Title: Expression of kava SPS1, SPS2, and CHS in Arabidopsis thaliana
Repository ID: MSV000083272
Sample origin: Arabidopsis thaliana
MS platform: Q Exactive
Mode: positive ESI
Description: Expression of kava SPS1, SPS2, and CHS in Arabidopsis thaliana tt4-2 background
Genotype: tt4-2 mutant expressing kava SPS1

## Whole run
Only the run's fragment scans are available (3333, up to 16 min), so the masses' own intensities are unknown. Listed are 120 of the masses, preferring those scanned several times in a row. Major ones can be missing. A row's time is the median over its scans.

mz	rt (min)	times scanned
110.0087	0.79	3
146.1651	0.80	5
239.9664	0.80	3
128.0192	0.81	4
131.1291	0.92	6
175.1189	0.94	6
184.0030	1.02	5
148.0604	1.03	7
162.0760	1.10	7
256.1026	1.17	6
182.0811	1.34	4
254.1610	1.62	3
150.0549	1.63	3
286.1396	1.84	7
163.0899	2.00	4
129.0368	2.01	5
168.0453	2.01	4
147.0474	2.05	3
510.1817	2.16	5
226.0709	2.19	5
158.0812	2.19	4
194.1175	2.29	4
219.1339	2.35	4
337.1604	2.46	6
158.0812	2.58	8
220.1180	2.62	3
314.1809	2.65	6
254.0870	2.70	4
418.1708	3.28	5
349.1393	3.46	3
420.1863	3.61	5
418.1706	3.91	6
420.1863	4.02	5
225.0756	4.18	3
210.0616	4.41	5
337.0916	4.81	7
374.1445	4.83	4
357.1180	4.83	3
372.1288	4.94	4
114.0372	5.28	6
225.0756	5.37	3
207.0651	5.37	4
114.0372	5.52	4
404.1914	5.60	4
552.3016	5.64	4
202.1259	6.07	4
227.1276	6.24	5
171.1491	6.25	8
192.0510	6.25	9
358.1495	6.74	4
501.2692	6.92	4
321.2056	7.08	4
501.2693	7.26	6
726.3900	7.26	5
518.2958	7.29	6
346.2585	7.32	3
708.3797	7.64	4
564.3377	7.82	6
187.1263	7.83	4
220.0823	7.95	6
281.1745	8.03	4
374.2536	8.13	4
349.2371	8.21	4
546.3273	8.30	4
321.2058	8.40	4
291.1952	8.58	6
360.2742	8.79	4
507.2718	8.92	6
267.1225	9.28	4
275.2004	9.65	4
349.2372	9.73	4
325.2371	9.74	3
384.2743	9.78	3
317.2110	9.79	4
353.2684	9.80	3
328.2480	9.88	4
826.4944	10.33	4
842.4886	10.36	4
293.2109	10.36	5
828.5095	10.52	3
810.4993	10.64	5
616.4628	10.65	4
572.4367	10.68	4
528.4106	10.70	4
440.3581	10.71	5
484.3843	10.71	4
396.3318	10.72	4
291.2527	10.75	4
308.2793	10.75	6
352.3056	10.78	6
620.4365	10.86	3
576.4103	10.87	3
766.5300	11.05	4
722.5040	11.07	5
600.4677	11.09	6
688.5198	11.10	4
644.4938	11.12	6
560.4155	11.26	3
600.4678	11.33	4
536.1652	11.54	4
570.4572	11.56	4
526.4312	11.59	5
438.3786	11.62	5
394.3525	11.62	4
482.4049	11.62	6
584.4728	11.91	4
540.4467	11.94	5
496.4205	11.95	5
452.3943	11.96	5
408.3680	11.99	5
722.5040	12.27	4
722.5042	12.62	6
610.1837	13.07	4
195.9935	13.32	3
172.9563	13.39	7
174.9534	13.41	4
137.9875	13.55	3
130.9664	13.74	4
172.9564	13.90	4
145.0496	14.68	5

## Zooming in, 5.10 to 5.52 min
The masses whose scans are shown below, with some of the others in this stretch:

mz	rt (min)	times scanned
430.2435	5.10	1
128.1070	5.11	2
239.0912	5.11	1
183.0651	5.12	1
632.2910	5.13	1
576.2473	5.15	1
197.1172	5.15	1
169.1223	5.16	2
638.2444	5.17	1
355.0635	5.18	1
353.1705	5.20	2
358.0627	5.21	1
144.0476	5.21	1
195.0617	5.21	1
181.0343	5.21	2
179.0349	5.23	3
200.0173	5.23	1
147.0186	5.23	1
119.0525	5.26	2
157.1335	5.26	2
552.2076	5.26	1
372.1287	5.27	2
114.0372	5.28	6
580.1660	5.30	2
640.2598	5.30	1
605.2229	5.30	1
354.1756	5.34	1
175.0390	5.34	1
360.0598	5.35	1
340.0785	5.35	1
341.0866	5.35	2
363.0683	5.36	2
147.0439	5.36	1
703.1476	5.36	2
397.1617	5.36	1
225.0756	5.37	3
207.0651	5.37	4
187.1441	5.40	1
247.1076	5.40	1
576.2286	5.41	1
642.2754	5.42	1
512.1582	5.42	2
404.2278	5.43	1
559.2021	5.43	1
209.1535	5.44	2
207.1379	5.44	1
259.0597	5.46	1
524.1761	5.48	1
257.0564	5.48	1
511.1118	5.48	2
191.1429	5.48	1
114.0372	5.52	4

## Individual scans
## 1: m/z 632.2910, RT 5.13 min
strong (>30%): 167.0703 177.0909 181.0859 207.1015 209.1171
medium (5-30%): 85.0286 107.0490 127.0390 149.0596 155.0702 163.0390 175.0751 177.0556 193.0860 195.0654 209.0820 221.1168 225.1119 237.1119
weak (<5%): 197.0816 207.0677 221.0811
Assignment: Likely formula C29H42O14 ([M+NH4]+, ion C29H46NO14+).
Annotated peaks:
- m/z 85.0286 C4H5O2+
- m/z 107.0490 C7H7O+
- m/z 127.0390 C6H7O3+
- m/z 149.0596 C9H9O2+
- m/z 155.0702 C8H11O3+
- m/z 163.0390 C9H7O3+
- m/z 167.0703 C9H11O3+
- m/z 175.0751 C11H11O2+
- m/z 177.0556 C10H9O3+
- m/z 177.0909 C11H13O2+
- m/z 181.0859 C10H13O3+
- m/z 193.0860 C11H13O3+
- m/z 195.0654 C10H11O4+
- m/z 207.1015 C12H15O3+
- m/z 209.1171 C12H17O3+
- m/z 221.0811 C12H13O4+
- m/z 221.1168 C13H17O3+
- m/z 225.1119 C12H17O4+
- m/z 237.1119 C13H17O4+
Chance of each structure for C29H42O14 [M+NH4]+:
- COc1cc(CCC(C)O)cc(OC)c1OC(CO)C(O)c1cc(OC)c(OC2OC(CO)C(O)C(O)C2O)c(OC)c1 (0.14)
- something else (0.86)

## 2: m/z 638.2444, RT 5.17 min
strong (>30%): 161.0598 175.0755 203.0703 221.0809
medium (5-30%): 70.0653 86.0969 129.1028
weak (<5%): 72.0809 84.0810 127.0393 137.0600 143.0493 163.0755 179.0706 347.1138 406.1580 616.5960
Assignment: Best ion formula, uncertain: C30H40NO14+.
Annotated peaks:
- m/z 161.0598 C10H9O2+
- m/z 175.0755 C11H11O2+
- m/z 179.0706 C10H11O3+
- m/z 203.0703 C12H11O3+
- m/z 221.0809 C12H13O4+

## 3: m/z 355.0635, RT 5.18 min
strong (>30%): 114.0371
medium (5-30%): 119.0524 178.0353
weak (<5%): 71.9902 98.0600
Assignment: Candidate ion formulas, none certain: C11H19N2O7S2+ 0.10.

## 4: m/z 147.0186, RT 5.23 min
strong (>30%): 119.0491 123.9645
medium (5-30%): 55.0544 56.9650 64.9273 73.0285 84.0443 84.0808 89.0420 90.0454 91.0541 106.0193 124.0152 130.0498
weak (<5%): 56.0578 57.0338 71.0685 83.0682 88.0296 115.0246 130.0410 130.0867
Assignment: Low-mass fragments fit 84.0443 C4H6NO+. Commonly read as 84.0443 (glutamate or glutamine fragment), though other structures fit.

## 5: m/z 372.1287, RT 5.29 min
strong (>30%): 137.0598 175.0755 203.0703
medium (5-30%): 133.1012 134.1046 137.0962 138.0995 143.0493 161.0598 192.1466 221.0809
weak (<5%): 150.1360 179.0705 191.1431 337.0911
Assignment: Likely formula C16H18O9 ([M+NH4]+, ion C16H22NO9+).
Annotated peaks:
- m/z 133.1012 C10H13+
- m/z 137.0598 C8H9O2+
- m/z 137.0962 C9H13O+
- m/z 143.0493 C10H7O+
- m/z 161.0598 C10H9O2+
- m/z 175.0755 C11H11O2+
- m/z 179.0705 C10H11O3+
- m/z 203.0703 C12H11O3+
- m/z 221.0809 C12H13O4+

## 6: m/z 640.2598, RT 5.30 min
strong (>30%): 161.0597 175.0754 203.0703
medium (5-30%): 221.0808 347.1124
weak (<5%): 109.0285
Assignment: Likely formula C30H38O14 ([M+NH4]+, ion C30H42NO14+).
Annotated peaks:
- m/z 161.0597 C10H9O2+
- m/z 175.0754 C11H11O2+
- m/z 203.0703 C12H11O3+
- m/z 221.0808 C12H13O4+
- m/z 347.1124 C18H19O7+

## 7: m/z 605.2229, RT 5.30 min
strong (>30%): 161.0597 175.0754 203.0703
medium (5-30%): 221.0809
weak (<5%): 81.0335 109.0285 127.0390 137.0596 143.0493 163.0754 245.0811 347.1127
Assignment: Comes out with scan 6, and together they fit one molecule, C30H38O14, as [M+NH4]+ there and [M+H-H2O]+ here. So this ion is probably C30H37O13+.
Annotated peaks:
- m/z 161.0597 C10H9O2+
- m/z 175.0754 C11H11O2+
- m/z 203.0703 C12H11O3+
- m/z 221.0809 C12H13O4+
- m/z 347.1127 C18H19O7+

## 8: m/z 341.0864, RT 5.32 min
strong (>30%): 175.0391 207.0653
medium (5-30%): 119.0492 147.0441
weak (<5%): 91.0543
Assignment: Tentative: Sinapoyl malate (C15H16O9, [M+H]+), COc1cc(C=CC(=O)OC(CC(=O)O)C(=O)O)cc(OC)c1O, or a close isomer.
Annotated peaks:
- m/z 91.0543 C7H7+
- m/z 119.0492 C8H7O+
- m/z 147.0441 C9H7O2+
- m/z 175.0391 C10H7O3+
- m/z 207.0653 C11H11O4+

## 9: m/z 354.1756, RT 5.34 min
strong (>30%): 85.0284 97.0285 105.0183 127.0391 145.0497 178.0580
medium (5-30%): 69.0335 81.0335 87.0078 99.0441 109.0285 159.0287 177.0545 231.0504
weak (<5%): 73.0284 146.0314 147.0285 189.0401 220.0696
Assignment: Likely formula C14H24O9 ([M+NH4]+, ion C14H28NO9+).
Annotated peaks:
- m/z 69.0335 C4H5O+
- m/z 81.0335 C5H5O+
- m/z 85.0284 C4H5O2+
- m/z 87.0078 C3H3O3+
- m/z 97.0285 C5H5O2+
- m/z 99.0441 C5H7O2+
- m/z 105.0183 C3H5O4+
- m/z 109.0285 C6H5O2+
- m/z 127.0391 C6H7O3+
- m/z 145.0497 C6H9O4+
- m/z 159.0287 C6H7O5+
- m/z 177.0545 C10H9O3+
Chance of each structure for C14H24O9 [M+NH4]+:
- CC(C)CCOC1OC(COC(=O)CC(=O)O)C(O)C(O)C1O (in silico) (0.07)
- CCCCCOC1OC(COC(=O)CC(=O)O)C(O)C(O)C1O (in silico) (0.05)
- something else (0.88)

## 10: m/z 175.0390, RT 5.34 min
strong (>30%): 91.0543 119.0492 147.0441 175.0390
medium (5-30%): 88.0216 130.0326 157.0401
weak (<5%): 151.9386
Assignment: The ion is C10H7O3+. May be an in-source fragment.
Annotated peaks:
- m/z 91.0543 C7H7+ (loss of C3O3)
- m/z 119.0492 C8H7O+ (loss of C2O2)
- m/z 147.0441 C9H7O2+ (loss of CO)
- m/z 175.0390 C10H7O3+ precursor

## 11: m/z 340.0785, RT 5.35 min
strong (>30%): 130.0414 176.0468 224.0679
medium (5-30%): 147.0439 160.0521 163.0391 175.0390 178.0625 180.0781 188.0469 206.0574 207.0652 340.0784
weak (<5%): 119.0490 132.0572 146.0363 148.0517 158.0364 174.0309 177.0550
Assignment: Candidate ion formulas, none certain: C16H13F3NO4+ 0.31; C16H15NNaO6+ 0.08.

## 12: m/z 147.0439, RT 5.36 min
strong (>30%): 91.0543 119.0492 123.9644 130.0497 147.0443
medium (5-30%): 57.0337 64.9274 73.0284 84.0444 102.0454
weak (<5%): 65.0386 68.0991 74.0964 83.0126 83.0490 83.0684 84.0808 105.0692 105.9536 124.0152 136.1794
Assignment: The ion is C9H7O2+. This scan alone may not settle the call.

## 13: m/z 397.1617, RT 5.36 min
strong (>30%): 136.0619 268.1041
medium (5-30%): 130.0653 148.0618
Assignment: Likely formula C19H20N6O4 ([M+H]+, ion C19H21N6O4+).
Annotated peaks:
- m/z 130.0653 C9H8N+
- m/z 136.0619 C5H6N5+
- m/z 148.0618 C6H6N5+
- m/z 268.1041 C10H14N5O4+
Chance of each structure for C19H20N6O4 [M+H]+:
- OCC1OC(n2cnc3c(NCc4c[nH]c5ccccc45)ncnc32)C(O)C1O (in silico) (0.22)
- something else (0.78)

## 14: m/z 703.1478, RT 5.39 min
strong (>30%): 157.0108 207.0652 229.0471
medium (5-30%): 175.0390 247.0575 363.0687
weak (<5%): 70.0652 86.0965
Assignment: Elutes with scan 8, and the two masses fit one molecule, C15H16O9, as [M+H]+ there and [2M+Na]+ here. So this ion is probably C30H32NaO18+.
Annotated peaks:
- m/z 157.0108 C4H6NaO5+
- m/z 175.0390 C10H7O3+
- m/z 207.0652 C11H11O4+
- m/z 229.0471 C11H10NaO4+
- m/z 247.0575 C11H12NaO5+
- m/z 363.0687 C15H16NaO9+

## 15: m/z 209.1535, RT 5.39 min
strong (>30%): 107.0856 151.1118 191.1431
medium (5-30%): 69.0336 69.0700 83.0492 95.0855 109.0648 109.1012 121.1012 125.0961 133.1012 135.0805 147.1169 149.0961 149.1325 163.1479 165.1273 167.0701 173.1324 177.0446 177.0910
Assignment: The ion is C13H21O2+.
Annotated peaks:
- m/z 69.0336 C4H5O+
- m/z 69.0700 C5H9+
- m/z 83.0492 C5H7O+
- m/z 95.0855 C7H11+
- m/z 107.0856 C8H11+
- m/z 109.0648 C7H9O+
- m/z 109.1012 C8H13+
- m/z 121.1012 C9H13+ (loss of C4H8O2)
- m/z 125.0961 C8H13O+ (loss of C5H8O)
- m/z 133.1012 C10H13+ (loss of C3H8O2)
- m/z 135.0805 C9H11O+ (loss of C4H10O)
- m/z 147.1169 C11H15+ (loss of C2H6O2)
- m/z 149.0961 C10H13O+ (loss of C3H8O)
- m/z 149.1325 C11H17+ (loss of C2H4O2)
- m/z 151.1118 C10H15O+ (loss of C3H6O)
- m/z 163.1479 C12H19+ (loss of CH2O2)
- m/z 165.1273 C11H17O+ (loss of C2H4O)
- m/z 173.1324 C13H17+ (loss of 2 H2O)
- m/z 191.1431 C13H19O+ (loss of H2O)

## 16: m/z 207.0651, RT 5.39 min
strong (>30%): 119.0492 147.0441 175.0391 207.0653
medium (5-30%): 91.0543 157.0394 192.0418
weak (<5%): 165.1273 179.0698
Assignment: The ion is C11H11O4+.
Annotated peaks:
- m/z 91.0543 C7H7+
- m/z 119.0492 C8H7O+ (loss of C3H4O3)
- m/z 147.0441 C9H7O2+ (loss of C2H4O2)
- m/z 175.0391 C10H7O3+ (loss of CH4O)
- m/z 192.0418 C10H8O4+•
- m/z 207.0653 C11H11O4+ precursor

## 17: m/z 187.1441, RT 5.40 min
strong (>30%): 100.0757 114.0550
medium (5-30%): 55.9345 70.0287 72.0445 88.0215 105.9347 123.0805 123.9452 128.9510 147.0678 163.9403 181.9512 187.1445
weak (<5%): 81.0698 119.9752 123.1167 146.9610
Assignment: [M+H]+ of C9H18N2O2, probably N,N-diethylmorpholine-4-carboxamide, CCN(CC)C(=O)N1CCOCC1.
Annotated peaks:
- m/z 70.0287 C3H4NO+
- m/z 72.0445 C3H6NO+
- m/z 100.0757 C5H10NO+ methylene-morpholinium
- m/z 114.0550 C5H8NO2+ from *C(=O)N1CCOCC1
- m/z 123.0805 C8H11O+
- m/z 187.1445 C9H19N2O2+ precursor
Chance of each structure for C9H18N2O2 [M+H]+:
- N,N-diethylmorpholine-4-carboxamide, CCN(CC)C(=O)N1CCOCC1 (0.75)
- something else (0.25)

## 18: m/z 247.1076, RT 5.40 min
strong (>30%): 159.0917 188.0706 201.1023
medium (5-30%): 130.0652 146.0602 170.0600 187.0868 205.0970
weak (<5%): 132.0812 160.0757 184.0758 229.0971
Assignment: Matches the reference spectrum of N-Acetyltryptophan. Formula C13H14N2O3, ion [M+H]+, structure CC(O)=NC(Cc1c[nH]c2ccccc12)C(=O)O.
Annotated peaks:
- m/z 130.0652 C9H8N+ indolylmethyl (quinolinium)
- m/z 132.0812 C9H10N+ from *Cc1c[nH]c2ccccc12
- m/z 146.0602 C9H8NO+
- m/z 159.0917 C10H11N2+ tryptophan immonium
- m/z 160.0757 C10H10NO+ (loss of C3H5NO2)
- m/z 170.0600 C11H8NO+ (loss of C2H7NO2)
- m/z 184.0758 C12H10NO+ (loss of CH5NO2)
- m/z 187.0868 C11H11N2O+ (loss of C2H4O2)
- m/z 188.0706 C11H10NO2+ from *C(Cc1c[nH]c2ccccc12)C(=O)O
- m/z 201.1023 C12H13N2O+ (loss of CH2O2)
- m/z 205.0970 C11H13N2O2+ (loss of C2H2O)
- m/z 229.0971 C13H13N2O2+ (loss of H2O)

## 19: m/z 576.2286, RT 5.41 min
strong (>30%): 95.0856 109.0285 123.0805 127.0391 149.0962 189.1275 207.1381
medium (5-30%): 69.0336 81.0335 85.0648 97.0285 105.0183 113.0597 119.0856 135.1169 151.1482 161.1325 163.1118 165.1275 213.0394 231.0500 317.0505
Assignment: Likely formula C25H34O14 ([M+NH4]+, ion C25H38NO14+).
Annotated peaks:
- m/z 69.0336 C4H5O+
- m/z 81.0335 C5H5O+
- m/z 85.0648 C5H9O+
- m/z 95.0856 C7H11+
- m/z 97.0285 C5H5O2+
- m/z 105.0183 C3H5O4+
- m/z 109.0285 C6H5O2+
- m/z 113.0597 C6H9O2+
- m/z 119.0856 C9H11+
- m/z 123.0805 C8H11O+
- m/z 127.0391 C6H7O3+
- m/z 135.1169 C10H15+
- m/z 149.0962 C10H13O+
- m/z 151.1482 C11H19+
- m/z 161.1325 C12H17+
- m/z 163.1118 C11H15O+
- m/z 165.1275 C11H17O+
- m/z 189.1275 C13H17O+
- m/z 207.1381 C13H19O2+
- m/z 213.0394 C9H9O6+
- m/z 231.0500 C9H11O7+
- m/z 317.0505 C12H13O10+

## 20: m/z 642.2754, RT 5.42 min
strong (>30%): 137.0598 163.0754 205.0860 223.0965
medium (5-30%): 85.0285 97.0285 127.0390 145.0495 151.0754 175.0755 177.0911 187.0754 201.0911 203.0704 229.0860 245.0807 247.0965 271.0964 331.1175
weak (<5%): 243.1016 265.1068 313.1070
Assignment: Best ion formula, uncertain: C30H44NO14+.
Annotated peaks:
- m/z 85.0285 C4H5O2+
- m/z 97.0285 C5H5O2+
- m/z 127.0390 C6H7O3+
- m/z 137.0598 C8H9O2+
- m/z 145.0495 C6H9O4+
- m/z 151.0754 C9H11O2+
- m/z 163.0754 C10H11O2+
- m/z 175.0755 C11H11O2+
- m/z 177.0911 C11H13O2+
- m/z 187.0754 C12H11O2+
- m/z 201.0911 C13H13O2+
- m/z 203.0704 C12H11O3+
- m/z 205.0860 C12H13O3+
- m/z 223.0965 C12H15O4+
- m/z 229.0860 C14H13O3+
- m/z 243.1016 C15H15O3+
- m/z 245.0807 C14H13O4+
- m/z 247.0965 C14H15O4+
- m/z 265.1068 C14H17O5+
- m/z 271.0964 C16H15O4+
- m/z 313.1070 C18H17O5+
- m/z 331.1175 C18H19O6+

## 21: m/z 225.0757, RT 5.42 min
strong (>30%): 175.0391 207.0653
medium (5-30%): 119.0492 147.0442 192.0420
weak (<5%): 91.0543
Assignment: C11H12O5, seen as [M+H]+. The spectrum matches Sinapic acid, COc1cc(C=CC(=O)O)cc(OC)c1O (MSI level 2).
Annotated peaks:
- m/z 91.0543 C7H7+ benzyl/tropylium
- m/z 119.0492 C8H7O+
- m/z 147.0442 C9H7O2+ coumaroyl acylium
- m/z 175.0391 C10H7O3+
- m/z 192.0420 C10H8O4+•
- m/z 207.0653 C11H11O4+ (loss of H2O)

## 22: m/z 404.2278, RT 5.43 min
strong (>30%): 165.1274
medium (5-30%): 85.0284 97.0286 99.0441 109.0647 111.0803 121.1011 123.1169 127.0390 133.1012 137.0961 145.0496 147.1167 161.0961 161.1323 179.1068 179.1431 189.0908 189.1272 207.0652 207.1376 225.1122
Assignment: Likely formula C19H30O8 ([M+NH4]+, ion C19H34NO8+).
Annotated peaks:
- m/z 85.0284 C4H5O2+
- m/z 97.0286 C5H5O2+
- m/z 99.0441 C5H7O2+
- m/z 109.0647 C7H9O+
- m/z 111.0803 C7H11O+
- m/z 121.1011 C9H13+
- m/z 123.1169 C9H15+
- m/z 127.0390 C6H7O3+
- m/z 133.1012 C10H13+
- m/z 137.0961 C9H13O+
- m/z 145.0496 C6H9O4+
- m/z 147.1167 C11H15+
- m/z 161.0961 C11H13O+
- m/z 161.1323 C12H17+
- m/z 165.1274 C11H17O+
- m/z 179.1068 C11H15O2+
- m/z 179.1431 C12H19O+
- m/z 189.0908 C12H13O2+
- m/z 189.1272 C13H17O+
- m/z 207.0652 C11H11O4+
- m/z 207.1376 C13H19O2+
- m/z 225.1122 C12H17O4+
Chance of each structure for C19H30O8 [M+NH4]+:
- CC(=O)CCC1=C(C)C(=O)C(OC2OC(CO)C(O)C(O)C2O)CC1(C)C (0.07)
- CC(=O)C=CC12OC1(C)CC(OC1OC(CO)C(O)C(O)C1O)CC2(C)C (0.03)
- something else (0.90)

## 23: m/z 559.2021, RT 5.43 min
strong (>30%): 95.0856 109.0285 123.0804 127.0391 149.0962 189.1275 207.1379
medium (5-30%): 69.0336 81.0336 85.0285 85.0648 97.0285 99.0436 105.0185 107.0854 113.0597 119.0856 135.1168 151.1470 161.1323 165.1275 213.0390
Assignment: Elutes with scan 19, and the two masses fit one molecule, C25H34O14, as [M+NH4]+ there and [M+H]+ here. That would make the ion C25H35O14+.
Annotated peaks:
- m/z 69.0336 C4H5O+
- m/z 81.0336 C5H5O+
- m/z 85.0285 C4H5O2+
- m/z 85.0648 C5H9O+
- m/z 95.0856 C7H11+
- m/z 97.0285 C5H5O2+
- m/z 99.0436 C5H7O2+
- m/z 105.0185 C3H5O4+
- m/z 107.0854 C8H11+
- m/z 109.0285 C6H5O2+
- m/z 113.0597 C6H9O2+
- m/z 119.0856 C9H11+
- m/z 123.0804 C8H11O+
- m/z 127.0391 C6H7O3+
- m/z 135.1168 C10H15+
- m/z 149.0962 C10H13O+
- m/z 161.1323 C12H17+
- m/z 165.1275 C11H17O+
- m/z 189.1275 C13H17O+
- m/z 207.1379 C13H19O2+
- m/z 213.0390 C9H9O6+

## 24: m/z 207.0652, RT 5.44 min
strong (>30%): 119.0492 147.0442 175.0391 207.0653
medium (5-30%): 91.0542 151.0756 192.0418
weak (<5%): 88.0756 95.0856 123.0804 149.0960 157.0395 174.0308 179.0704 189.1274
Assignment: Comes out with scan 21, and together they fit one molecule, C11H12O5, as [M+H]+ there and [M+H-H2O]+ here. That would make the ion C11H11O4+.
Annotated peaks:
- m/z 91.0542 C7H7+
- m/z 119.0492 C8H7O+ (loss of C3H4O3)
- m/z 147.0442 C9H7O2+ (loss of C2H4O2)
- m/z 151.0756 C9H11O2+ (loss of C2O2)
- m/z 175.0391 C10H7O3+ (loss of CH4O)
- m/z 192.0418 C10H8O4+•
- m/z 207.0653 C11H11O4+ precursor

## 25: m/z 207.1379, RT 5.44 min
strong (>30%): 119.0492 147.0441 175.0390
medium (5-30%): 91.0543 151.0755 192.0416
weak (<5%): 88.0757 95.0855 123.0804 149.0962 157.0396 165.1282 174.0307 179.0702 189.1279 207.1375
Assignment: Best ion formula, uncertain: C13H19O2+. This scan alone may not settle the call. Much of the strong signal is not assigned to this ion.

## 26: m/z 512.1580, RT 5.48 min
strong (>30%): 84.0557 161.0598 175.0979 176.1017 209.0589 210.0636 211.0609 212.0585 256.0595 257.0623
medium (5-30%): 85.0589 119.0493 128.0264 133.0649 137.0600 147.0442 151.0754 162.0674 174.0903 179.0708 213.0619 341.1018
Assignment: Low-mass fragments fit 151.0754 C9H11O2+, 137.0600 C8H9O2+, 84.0557 C3H6N3+.

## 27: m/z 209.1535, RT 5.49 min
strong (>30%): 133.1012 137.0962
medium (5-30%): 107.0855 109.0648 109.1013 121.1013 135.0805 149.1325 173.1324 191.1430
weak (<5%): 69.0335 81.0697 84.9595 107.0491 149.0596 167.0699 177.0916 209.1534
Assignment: The ion is C13H21O2+.
Annotated peaks:
- m/z 69.0335 C4H5O+
- m/z 107.0855 C8H11+
- m/z 109.0648 C7H9O+
- m/z 109.1013 C8H13+
- m/z 121.1013 C9H13+ (loss of C4H8O2)
- m/z 133.1012 C10H13+ (loss of C3H8O2)
- m/z 135.0805 C9H11O+ (loss of C4H10O)
- m/z 137.0962 C9H13O+ (loss of C4H8O)
- m/z 149.1325 C11H17+ (loss of C2H4O2)
- m/z 173.1324 C13H17+ (loss of 2 H2O)
- m/z 191.1430 C13H19O+ (loss of H2O)
- m/z 209.1534 C13H21O2+ precursor
Chance of each structure for C13H20O2 [M+H]+:
- CC1=CC(=O)CC(C)(C)C1C=CC(C)O (0.35)
- something else (0.65)

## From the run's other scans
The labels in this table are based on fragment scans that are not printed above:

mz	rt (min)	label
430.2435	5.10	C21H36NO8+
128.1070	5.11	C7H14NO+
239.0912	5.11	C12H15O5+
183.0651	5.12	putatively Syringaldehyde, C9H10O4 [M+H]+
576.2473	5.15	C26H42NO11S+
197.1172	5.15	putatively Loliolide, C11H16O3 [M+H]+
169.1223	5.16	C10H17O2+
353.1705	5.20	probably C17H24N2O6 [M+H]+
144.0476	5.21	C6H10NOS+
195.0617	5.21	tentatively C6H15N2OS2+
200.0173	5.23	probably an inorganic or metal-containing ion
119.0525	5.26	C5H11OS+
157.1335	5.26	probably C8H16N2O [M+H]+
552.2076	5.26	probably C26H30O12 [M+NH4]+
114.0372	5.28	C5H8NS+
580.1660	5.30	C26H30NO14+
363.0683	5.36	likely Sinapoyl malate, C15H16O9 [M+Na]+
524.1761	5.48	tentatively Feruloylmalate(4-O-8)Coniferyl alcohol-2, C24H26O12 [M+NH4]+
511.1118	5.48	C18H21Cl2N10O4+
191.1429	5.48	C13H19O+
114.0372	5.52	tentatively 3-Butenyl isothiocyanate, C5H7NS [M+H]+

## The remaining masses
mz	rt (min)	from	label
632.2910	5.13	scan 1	probably C29H42O14 [M+NH4]+
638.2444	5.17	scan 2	tentatively C30H40NO14+
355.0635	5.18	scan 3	unassigned
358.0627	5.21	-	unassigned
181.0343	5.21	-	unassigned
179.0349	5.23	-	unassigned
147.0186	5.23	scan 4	unassigned
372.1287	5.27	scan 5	probably C16H18O9 [M+NH4]+
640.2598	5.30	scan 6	probably C30H38O14 [M+NH4]+
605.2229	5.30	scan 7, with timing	probably [M+H-H2O]+ of the molecule that gives 640.2598 (C30H38O14)
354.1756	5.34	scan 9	probably C14H24O9 [M+NH4]+
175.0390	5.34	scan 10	C10H7O3+
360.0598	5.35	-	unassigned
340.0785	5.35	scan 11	unassigned
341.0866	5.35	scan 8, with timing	probably [M+H]+ of the molecule that gives 363.0683 (likely Sinapoyl malate)
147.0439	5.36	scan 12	probably C9H7O2+
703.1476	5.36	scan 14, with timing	probably [2M+Na]+ of the molecule that gives 363.0683 (likely Sinapoyl malate)
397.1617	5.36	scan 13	probably C19H20N6O4 [M+H]+
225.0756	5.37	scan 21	putatively Sinapic acid, C11H12O5 [M+H]+
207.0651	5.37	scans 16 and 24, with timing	probably [M+H-H2O]+ of the molecule that gives 225.0756 (putatively Sinapic acid)
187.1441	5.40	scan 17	likely N,N-diethylmorpholine-4-carboxamide, C9H18N2O2 [M+H]+, usually a lab contaminant
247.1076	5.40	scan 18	putatively N-Acetyltryptophan, C13H14N2O3 [M+H]+
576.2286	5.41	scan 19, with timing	probably [M+NH4]+ of the molecule that gives 559.2021 (C25H34O14)
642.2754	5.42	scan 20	tentatively C30H44NO14+
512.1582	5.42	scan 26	unassigned
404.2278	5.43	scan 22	probably C19H30O8 [M+NH4]+
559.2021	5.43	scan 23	probably C25H34O14 [M+H]+
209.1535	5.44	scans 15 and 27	C13H21O2+
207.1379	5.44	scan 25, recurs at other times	tentatively C13H19O2+ (the spectrum may be mixed) (perhaps background, or a peak's tail)
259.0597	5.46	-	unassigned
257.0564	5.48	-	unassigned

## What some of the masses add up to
- At 5.30 min, 2 masses probably come from one molecule, C30H38O14: 640.2598 [M+NH4]+ and 605.2229 [M+H-H2O]+.
- At 5.36 min, 3 masses probably come from one molecule, likely Sinapoyl malate (C15H16O9): 363.0683 [M+Na]+, 341.0866 [M+H]+ and 703.1476 [2M+Na]+.
- At 5.37 min, 2 masses probably come from one molecule, putatively Sinapic acid (C11H12O5): 225.0756 [M+H]+ and 207.0651 [M+H-H2O]+.
- At 5.43 min, 2 masses probably come from one molecule, C25H34O14: 559.2021 [M+H]+ and 576.2286 [M+NH4]+.